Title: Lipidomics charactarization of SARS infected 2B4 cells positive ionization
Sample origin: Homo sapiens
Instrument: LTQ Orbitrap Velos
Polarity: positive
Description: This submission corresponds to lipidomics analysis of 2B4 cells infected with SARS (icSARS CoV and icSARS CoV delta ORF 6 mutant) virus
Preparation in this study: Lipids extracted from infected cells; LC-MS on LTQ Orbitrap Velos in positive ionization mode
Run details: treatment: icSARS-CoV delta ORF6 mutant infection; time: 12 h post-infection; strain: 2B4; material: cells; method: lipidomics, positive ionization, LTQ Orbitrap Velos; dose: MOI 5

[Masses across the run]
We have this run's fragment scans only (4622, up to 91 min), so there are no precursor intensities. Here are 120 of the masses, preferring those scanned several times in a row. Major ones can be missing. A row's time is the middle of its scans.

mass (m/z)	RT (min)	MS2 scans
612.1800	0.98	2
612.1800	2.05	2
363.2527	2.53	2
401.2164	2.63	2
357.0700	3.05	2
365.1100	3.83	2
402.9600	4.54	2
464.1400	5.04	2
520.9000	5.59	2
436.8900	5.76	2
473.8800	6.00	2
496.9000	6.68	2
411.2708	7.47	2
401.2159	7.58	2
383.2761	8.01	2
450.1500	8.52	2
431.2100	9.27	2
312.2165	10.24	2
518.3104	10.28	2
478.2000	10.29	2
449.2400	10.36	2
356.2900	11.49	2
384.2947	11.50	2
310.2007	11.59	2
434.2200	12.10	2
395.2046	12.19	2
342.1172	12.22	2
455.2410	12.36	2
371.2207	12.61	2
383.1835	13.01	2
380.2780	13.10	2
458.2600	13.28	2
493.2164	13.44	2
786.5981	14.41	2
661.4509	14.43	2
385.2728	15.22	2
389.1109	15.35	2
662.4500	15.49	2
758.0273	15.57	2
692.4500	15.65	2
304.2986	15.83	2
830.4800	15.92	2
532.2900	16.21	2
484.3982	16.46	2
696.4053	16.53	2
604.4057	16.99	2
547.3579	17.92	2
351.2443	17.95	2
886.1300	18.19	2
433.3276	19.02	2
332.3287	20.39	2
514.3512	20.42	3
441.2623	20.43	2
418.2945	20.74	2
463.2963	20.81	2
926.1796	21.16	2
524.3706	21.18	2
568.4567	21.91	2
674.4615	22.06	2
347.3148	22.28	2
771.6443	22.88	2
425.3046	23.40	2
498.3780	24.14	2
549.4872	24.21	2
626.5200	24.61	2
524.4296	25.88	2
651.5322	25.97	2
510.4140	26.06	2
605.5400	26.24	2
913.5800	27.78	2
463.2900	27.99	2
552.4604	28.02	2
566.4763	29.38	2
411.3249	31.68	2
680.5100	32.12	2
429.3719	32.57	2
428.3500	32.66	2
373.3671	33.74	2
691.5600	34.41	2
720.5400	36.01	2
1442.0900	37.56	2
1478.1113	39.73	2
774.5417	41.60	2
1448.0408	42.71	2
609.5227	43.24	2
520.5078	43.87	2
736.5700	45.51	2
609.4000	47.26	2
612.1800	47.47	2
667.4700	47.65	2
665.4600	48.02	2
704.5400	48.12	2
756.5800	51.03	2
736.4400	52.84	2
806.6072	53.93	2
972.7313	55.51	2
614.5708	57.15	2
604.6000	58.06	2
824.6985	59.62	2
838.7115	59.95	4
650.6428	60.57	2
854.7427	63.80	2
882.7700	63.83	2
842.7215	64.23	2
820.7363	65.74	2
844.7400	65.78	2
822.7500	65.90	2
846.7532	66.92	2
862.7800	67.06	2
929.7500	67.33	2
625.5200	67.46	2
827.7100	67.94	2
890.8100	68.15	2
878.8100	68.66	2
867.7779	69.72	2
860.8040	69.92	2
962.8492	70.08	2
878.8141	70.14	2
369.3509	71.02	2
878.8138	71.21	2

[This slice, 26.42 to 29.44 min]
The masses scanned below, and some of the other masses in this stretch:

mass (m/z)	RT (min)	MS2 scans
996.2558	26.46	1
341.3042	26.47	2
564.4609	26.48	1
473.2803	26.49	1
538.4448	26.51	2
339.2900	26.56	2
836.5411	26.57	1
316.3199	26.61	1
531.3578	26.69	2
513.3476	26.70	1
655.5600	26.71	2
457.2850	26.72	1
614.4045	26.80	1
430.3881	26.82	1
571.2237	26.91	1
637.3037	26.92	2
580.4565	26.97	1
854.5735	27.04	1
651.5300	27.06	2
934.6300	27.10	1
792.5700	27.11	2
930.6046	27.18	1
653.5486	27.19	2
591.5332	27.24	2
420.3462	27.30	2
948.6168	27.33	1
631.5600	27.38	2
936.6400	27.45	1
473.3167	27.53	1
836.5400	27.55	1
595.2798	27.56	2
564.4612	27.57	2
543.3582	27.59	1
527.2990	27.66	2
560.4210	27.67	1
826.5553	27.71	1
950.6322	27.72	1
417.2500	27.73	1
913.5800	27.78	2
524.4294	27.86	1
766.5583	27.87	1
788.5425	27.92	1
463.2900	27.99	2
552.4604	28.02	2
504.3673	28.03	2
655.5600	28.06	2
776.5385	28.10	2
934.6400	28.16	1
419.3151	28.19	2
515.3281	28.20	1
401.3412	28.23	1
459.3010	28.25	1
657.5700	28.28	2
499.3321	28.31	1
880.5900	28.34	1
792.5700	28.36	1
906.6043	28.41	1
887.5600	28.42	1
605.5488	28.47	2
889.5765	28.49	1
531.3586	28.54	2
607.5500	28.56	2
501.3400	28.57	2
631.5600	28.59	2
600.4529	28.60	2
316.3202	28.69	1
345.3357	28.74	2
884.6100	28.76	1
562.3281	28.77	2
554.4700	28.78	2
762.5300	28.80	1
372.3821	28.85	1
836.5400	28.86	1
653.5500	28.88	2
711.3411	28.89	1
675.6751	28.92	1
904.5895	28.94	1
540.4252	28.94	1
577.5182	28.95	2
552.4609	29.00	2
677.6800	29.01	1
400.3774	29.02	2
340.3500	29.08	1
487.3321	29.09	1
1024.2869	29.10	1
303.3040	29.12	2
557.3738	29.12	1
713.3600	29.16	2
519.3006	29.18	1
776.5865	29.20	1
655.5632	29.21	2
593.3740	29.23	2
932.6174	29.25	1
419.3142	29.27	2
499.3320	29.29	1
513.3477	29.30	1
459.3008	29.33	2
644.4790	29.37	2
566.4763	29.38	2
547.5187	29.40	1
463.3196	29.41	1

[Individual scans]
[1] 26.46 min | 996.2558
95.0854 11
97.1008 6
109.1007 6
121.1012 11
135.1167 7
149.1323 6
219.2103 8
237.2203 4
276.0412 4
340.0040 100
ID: By mass alone: 149.1323 C11H17+, 135.1167 C10H15+, 121.1012 C9H13+, 109.1007 C8H13+, 97.1008 C7H13+, 95.0854 C7H11+.

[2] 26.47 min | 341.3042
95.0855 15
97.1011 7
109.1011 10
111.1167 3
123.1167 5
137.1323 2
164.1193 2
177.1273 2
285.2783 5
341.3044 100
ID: Likely the lipid MG 18:0 (C21H42O4, [M+H-H2O]+).
Assigned peaks:
341.3044 C21H41O3+ (precursor)
285.2783 C18H37O2+
177.1273 C12H17O+
164.1193 C11H16O+•
137.1323 C10H17+
123.1167 C9H15+
111.1167 C8H15+
109.1011 C8H13+
97.1011 C7H13+
95.0855 C7H11+

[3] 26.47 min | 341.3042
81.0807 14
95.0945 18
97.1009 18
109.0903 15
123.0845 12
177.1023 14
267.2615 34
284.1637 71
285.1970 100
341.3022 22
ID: Ion formula probably C21H41O3+. Some main peaks are unassigned, so the spectrum may be mixed.

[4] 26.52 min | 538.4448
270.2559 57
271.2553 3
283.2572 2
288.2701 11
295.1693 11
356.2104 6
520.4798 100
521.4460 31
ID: Ion formula probably C32H60NO5+. A better scan would help confirm this.

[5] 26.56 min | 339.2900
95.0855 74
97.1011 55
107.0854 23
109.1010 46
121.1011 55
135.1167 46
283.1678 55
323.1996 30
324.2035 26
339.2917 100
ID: By mass alone: 135.1167 C10H15+, 121.1011 C9H13+, 109.1010 C8H13+, 107.0854 C8H11+, 97.1011 C7H13+, 95.0855 C7H11+.

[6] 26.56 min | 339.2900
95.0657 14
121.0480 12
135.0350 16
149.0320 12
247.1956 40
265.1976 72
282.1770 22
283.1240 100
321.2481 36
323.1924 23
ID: Ion formula probably C21H39O3+. A better scan would help confirm this. Some main peaks are unassigned, so the spectrum may be mixed.

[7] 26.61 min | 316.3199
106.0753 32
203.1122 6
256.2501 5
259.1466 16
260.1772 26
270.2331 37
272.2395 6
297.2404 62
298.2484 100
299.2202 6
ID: Ion formula probably C19H42NO2+. A better scan would help confirm this.

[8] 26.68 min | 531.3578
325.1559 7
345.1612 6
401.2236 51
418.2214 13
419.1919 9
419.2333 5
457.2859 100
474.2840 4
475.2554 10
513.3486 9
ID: Ion formula probably C32H52O4P+. This ion alone may not settle the call.
Assigned peaks:
513.3486 C32H50O3P+
457.2859 C28H42O3P+
419.2333 C24H36O4P+
401.2236 C24H34O3P+
345.1612 C20H26O3P+
325.1559 C17H26O4P+

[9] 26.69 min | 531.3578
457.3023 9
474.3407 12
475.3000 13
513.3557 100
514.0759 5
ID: Ion formula probably C32H52O4P+. This ion alone may not settle the call. Some main peaks are unassigned, so the spectrum may be mixed.

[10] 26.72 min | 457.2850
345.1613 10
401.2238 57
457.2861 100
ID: Likely formula C28H41O3P ([M+H]+, ion C28H42O3P+).
Candidates for C28H41O3P [M+H]+, with the chance of each:
CC(C)(C)c1cc(C(C)(C)C)c2op(O)oc3c(C(C)(C)C)cc(C(C)(C)C)cc3c2c1: 0.27
none of these: 0.73
Assigned peaks:
457.2861 C28H42O3P+ (precursor)
401.2238 C24H34O3P+
345.1613 C20H26O3P+

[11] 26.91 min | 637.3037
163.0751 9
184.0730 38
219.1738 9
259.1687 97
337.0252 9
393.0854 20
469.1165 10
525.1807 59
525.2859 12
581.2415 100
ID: Mass differences fit C4H8 to 581.2415.

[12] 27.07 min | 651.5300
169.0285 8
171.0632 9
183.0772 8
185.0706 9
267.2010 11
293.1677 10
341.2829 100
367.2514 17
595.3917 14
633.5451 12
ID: Likely formula C43H72O5 ([M+H-H2O]+, ion C43H71O4+). A better scan would help confirm this.
Assigned peaks:
341.2829 C24H37O+

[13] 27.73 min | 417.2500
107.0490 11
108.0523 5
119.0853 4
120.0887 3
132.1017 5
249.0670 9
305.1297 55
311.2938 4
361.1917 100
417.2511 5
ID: By mass alone: 132.1017 C6H14NO2+, 107.0490 C7H7O+.

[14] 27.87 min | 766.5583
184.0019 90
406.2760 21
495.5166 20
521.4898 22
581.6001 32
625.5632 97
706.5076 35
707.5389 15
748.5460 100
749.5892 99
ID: Mass differences fit H2O to 748.5460.

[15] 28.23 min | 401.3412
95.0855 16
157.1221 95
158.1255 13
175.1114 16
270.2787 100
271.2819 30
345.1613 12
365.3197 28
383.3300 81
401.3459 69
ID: Mass differences fit H2O to 383.3300, 2 H2O to 365.3197. By mass alone: 157.1221 C9H17O2+, 95.0855 C7H11+.

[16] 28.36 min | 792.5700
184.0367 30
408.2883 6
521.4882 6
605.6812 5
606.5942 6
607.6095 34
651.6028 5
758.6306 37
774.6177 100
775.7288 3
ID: Ion formula probably C42H83NO10P+. A better scan would help confirm this. Some main peaks are unassigned, so the spectrum may be mixed.

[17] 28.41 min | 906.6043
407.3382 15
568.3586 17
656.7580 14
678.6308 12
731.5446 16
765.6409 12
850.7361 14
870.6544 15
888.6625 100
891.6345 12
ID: Ion formula probably C47H89NO13P+. Some main peaks are unassigned, so the spectrum may be mixed.

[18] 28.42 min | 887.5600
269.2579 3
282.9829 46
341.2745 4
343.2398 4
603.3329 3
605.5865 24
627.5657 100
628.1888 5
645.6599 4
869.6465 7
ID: Ion formula probably C47H84O13P+. A better scan would help confirm this.

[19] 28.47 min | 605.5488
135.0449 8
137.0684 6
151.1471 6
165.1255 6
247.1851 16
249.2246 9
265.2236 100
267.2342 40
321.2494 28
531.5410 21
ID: Ion formula C39H73O4+; adduct and structure open. A better scan would help confirm this.

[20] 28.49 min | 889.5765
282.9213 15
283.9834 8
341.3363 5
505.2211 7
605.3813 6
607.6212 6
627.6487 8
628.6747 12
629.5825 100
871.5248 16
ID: Ion formula probably C47H86O13P+. A better scan would help confirm this.

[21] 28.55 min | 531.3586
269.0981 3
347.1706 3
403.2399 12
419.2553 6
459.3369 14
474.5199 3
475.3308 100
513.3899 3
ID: Ion formula probably C32H52O4P+. A better scan would help confirm this.
Candidates for C32H51O4P [M+H]+, with the chance of each:
CC(C)(C)c1ccc(OP(OCCCCO)Oc2ccc(C(C)(C)C)cc2C(C)(C)C)c(C(C)(C)C)c1 (in silico): 0.10
none of these: 0.90
Assigned peaks:
475.3308 C29H48O3P+
403.2399 C24H36O3P+

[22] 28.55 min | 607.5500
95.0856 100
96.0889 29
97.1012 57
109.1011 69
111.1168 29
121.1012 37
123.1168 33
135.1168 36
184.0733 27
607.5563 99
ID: By mass alone: 135.1168 C10H15+, 123.1168 C9H15+, 121.1012 C9H13+, 111.1168 C8H15+, 109.1011 C8H13+, 97.1012 C7H13+, 95.0856 C7H11+.

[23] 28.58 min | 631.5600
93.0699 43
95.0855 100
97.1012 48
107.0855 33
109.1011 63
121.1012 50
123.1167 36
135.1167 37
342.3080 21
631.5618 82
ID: Candidate ion formulas, none certain: C36H75N2O6+ 0.70. If C36H75N2O6+: peaks explained: 135.1167 C10H15+, 123.1167 C9H15+, 121.1012 C9H13+, 109.1011 C8H13+, 107.0855 C8H11+, 97.1012 C7H13+, 95.0855 C7H11+, 93.0699 C7H9+.

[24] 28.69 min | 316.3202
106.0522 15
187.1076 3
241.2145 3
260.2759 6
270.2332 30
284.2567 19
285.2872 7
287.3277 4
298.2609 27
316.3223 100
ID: Ion formula probably C19H42NO2+.

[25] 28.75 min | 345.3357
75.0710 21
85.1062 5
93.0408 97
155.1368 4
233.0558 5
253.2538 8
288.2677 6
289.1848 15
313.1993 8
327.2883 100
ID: Ion formula probably C21H45O3+. Some main peaks are unassigned, so the spectrum may be mixed.

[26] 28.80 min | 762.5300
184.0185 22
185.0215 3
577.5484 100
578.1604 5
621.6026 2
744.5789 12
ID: Ion formula probably C40H77NO10P+. A better scan would help confirm this.

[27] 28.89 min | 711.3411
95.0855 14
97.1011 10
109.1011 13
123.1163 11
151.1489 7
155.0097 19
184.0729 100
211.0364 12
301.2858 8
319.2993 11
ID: By mass alone: 123.1163 C9H15+, 109.1011 C8H13+, 97.1011 C7H13+, 95.0855 C7H11+.

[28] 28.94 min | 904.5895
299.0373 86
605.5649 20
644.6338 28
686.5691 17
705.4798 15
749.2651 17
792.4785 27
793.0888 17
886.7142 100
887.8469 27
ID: Ion formula probably C47H87NO13P+.
Assigned peaks:
792.4785 C40H73O13P+•
686.5691 C43H76NO5+
644.6338 C43H82NO2+
299.0373 C5H16O12P+

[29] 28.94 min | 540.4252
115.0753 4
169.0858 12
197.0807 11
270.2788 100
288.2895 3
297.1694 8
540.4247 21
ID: Ion formula probably C31H58NO6+. A better scan would help confirm this.
Assigned peaks:
540.4247 C31H58NO6+ (precursor)
297.1694 C16H25O5+
270.2788 C17H36NO+
197.0807 C10H13O4+
169.0858 C9H13O3+

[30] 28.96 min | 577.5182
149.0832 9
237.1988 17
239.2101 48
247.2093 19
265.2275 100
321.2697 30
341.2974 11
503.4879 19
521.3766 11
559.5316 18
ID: Ion formula C37H69O4+; adduct and structure open. A better scan would help confirm this. Some main peaks are unassigned, so the spectrum may be mixed.

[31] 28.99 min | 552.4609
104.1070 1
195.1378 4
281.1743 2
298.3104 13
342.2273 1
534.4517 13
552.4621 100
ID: Ion formula probably C33H62NO5+. A better scan would help confirm this.
Assigned peaks:
552.4621 C33H62NO5+ (precursor)
534.4517 C33H60NO4+
342.2273 C18H32NO5+
298.3104 C19H40NO+
281.1743 C16H25O4+
195.1378 C12H19O2+
104.1070 C5H14NO+

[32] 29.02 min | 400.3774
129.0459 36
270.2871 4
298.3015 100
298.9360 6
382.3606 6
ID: Ion formula probably C24H50NO3+. A better scan would help confirm this. Some main peaks are unassigned, so the spectrum may be mixed.

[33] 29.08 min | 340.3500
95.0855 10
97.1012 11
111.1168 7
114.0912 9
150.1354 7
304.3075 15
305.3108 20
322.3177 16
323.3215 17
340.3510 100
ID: By mass alone: 114.0912 C6H12NO+, 111.1168 C8H15+, 97.1012 C7H13+, 95.0855 C7H11+.

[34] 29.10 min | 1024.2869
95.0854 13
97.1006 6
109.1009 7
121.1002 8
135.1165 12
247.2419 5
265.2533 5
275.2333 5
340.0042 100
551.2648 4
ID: By mass alone: 135.1165 C10H15+, 109.1009 C8H13+, 97.1006 C7H13+, 95.0854 C7H11+.

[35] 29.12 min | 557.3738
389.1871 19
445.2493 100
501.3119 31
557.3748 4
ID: Mass differences fit C4H8 to 501.3119. Candidate ion formulas, none certain: C34H54O4P+ 0.41.

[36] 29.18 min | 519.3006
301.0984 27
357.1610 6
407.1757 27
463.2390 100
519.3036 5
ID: Mass differences fit C4H8 to 463.2390. Candidate ion formulas, none certain: C33H44O3P+ 0.34.

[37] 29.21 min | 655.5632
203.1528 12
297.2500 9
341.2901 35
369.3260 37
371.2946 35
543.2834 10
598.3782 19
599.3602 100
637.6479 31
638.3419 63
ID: Ion formula C43H75O4+; adduct and structure open. A better scan would help confirm this. Some main peaks are unassigned, so the spectrum may be mixed.

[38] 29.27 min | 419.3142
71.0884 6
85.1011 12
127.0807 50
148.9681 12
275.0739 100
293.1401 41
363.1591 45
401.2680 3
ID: Ion formula C26H43O4+; adduct and structure open. A better scan would help confirm this. Some main peaks are unassigned, so the spectrum may be mixed.

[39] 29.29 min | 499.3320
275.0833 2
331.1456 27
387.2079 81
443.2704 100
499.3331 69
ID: Ion formula probably C31H48O3P+.
Assigned peaks:
499.3331 C31H48O3P+ (precursor)
443.2704 C27H40O3P+
387.2079 C23H32O3P+
331.1456 C19H24O3P+

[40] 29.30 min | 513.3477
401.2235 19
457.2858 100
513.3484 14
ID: Ion formula probably C32H50O3P+.
Candidates for C32H49O3P [M+H]+, with the chance of each:
CC(C)COp1oc2c(C(C)(C)C)cc(C(C)(C)C)cc2c2cc(C(C)(C)C)cc(C(C)(C)C)c2o1: 0.12
CCCCOp1oc2c(C(C)(C)C)cc(C(C)(C)C)cc2c2cc(C(C)(C)C)cc(C(C)(C)C)c2o1 (in silico): 0.08
CC(C)COp1oc2c(CC(C)C)cc(CC(C)C)cc2c2cc(CC(C)C)cc(CC(C)C)c2o1: 0.04
none of these: 0.76
Assigned peaks:
513.3484 C32H50O3P+ (precursor)
457.2858 C28H42O3P+
401.2235 C24H34O3P+

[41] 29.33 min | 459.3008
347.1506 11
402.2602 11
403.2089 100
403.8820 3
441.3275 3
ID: Ion formula probably C28H44O3P+. A better scan would help confirm this. Some main peaks are unassigned, so the spectrum may be mixed.

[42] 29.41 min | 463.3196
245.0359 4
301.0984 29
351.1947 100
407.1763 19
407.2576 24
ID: Mass differences fit C4H8 to 407.2576. Candidate ion formulas, none certain: C31H43O3+ 0.43.

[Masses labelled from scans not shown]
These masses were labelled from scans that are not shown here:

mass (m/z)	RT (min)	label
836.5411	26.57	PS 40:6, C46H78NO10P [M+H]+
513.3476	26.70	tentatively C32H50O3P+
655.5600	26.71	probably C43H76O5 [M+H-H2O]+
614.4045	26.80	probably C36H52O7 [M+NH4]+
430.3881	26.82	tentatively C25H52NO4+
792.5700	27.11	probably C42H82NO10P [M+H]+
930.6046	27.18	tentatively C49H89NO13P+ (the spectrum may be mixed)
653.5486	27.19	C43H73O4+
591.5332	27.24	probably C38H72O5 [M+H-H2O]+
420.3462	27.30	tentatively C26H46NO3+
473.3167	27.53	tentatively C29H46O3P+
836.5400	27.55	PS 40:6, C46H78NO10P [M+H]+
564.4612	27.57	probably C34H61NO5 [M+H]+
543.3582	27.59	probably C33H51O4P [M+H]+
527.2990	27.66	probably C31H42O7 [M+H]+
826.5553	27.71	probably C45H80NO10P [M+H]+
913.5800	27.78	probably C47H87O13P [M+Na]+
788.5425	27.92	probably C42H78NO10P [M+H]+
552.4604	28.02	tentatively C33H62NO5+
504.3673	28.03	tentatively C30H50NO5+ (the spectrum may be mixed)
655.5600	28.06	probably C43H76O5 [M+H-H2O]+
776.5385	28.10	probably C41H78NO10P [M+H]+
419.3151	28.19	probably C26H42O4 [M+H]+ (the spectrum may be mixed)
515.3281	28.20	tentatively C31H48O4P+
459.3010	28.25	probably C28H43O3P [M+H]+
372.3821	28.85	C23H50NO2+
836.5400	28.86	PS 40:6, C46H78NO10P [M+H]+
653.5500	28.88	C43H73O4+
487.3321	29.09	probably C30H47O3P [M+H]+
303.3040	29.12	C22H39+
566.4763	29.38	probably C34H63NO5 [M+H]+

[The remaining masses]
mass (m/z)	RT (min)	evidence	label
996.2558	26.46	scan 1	no label
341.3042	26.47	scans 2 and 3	likely MG 18:0, C21H42O4 [M+H-H2O]+
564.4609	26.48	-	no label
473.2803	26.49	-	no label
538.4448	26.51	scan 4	tentatively C32H60NO5+
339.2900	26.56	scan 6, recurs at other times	tentatively C21H39O3+ (the spectrum may be mixed) (perhaps background, or a peak's tail)
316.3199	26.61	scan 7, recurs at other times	tentatively C19H42NO2+ (perhaps background, or a peak's tail)
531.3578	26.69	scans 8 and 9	tentatively C32H52O4P+
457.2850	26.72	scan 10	probably C28H41O3P [M+H]+
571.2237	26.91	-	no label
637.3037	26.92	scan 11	no label
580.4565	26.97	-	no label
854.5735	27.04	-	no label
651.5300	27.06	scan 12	probably C43H72O5 [M+H-H2O]+
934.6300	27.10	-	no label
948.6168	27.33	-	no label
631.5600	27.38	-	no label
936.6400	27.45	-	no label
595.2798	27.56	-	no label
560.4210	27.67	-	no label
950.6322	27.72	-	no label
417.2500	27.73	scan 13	no label
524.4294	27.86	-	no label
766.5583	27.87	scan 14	no label
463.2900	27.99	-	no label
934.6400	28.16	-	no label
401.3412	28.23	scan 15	no label
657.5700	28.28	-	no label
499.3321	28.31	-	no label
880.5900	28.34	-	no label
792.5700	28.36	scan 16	tentatively C42H83NO10P+ (the spectrum may be mixed)
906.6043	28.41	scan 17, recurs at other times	tentatively C47H89NO13P+ (the spectrum may be mixed) (perhaps background, or a peak's tail)
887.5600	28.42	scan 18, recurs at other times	tentatively C47H84O13P+ (perhaps background, or a peak's tail)
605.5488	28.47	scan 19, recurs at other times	probably C39H73O4+ (perhaps background, or a peak's tail)
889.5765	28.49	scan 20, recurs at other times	tentatively C47H86O13P+ (perhaps background, or a peak's tail)
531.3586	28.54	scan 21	tentatively C32H52O4P+
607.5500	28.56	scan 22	no label
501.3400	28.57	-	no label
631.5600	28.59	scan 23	no label
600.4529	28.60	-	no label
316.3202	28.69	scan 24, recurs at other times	tentatively C19H42NO2+ (perhaps background, or a peak's tail)
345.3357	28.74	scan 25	tentatively C21H45O3+ (the spectrum may be mixed)
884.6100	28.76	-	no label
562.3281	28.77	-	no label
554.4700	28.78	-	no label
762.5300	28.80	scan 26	tentatively C40H77NO10P+
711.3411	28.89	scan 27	no label
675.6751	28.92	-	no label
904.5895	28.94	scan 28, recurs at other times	tentatively C47H87NO13P+ (perhaps background, or a peak's tail)
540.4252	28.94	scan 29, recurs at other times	tentatively C31H58NO6+ (perhaps background, or a peak's tail)
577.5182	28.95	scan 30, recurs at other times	probably C37H69O4+ (the spectrum may be mixed) (perhaps background, or a peak's tail)
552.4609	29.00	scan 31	tentatively C33H62NO5+
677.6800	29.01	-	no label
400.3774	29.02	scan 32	tentatively C24H50NO3+ (the spectrum may be mixed)
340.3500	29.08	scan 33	no label
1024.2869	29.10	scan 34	no label
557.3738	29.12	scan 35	no label
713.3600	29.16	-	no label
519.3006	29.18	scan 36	no label
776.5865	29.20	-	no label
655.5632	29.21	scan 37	probably C43H75O4+ (the spectrum may be mixed)
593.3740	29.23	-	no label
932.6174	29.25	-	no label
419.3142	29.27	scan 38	probably C26H43O4+ (the spectrum may be mixed)
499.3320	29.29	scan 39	tentatively C31H48O3P+
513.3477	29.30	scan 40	tentatively C32H50O3P+
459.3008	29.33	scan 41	tentatively C28H44O3P+ (the spectrum may be mixed)
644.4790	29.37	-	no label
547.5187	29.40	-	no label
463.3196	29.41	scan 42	no label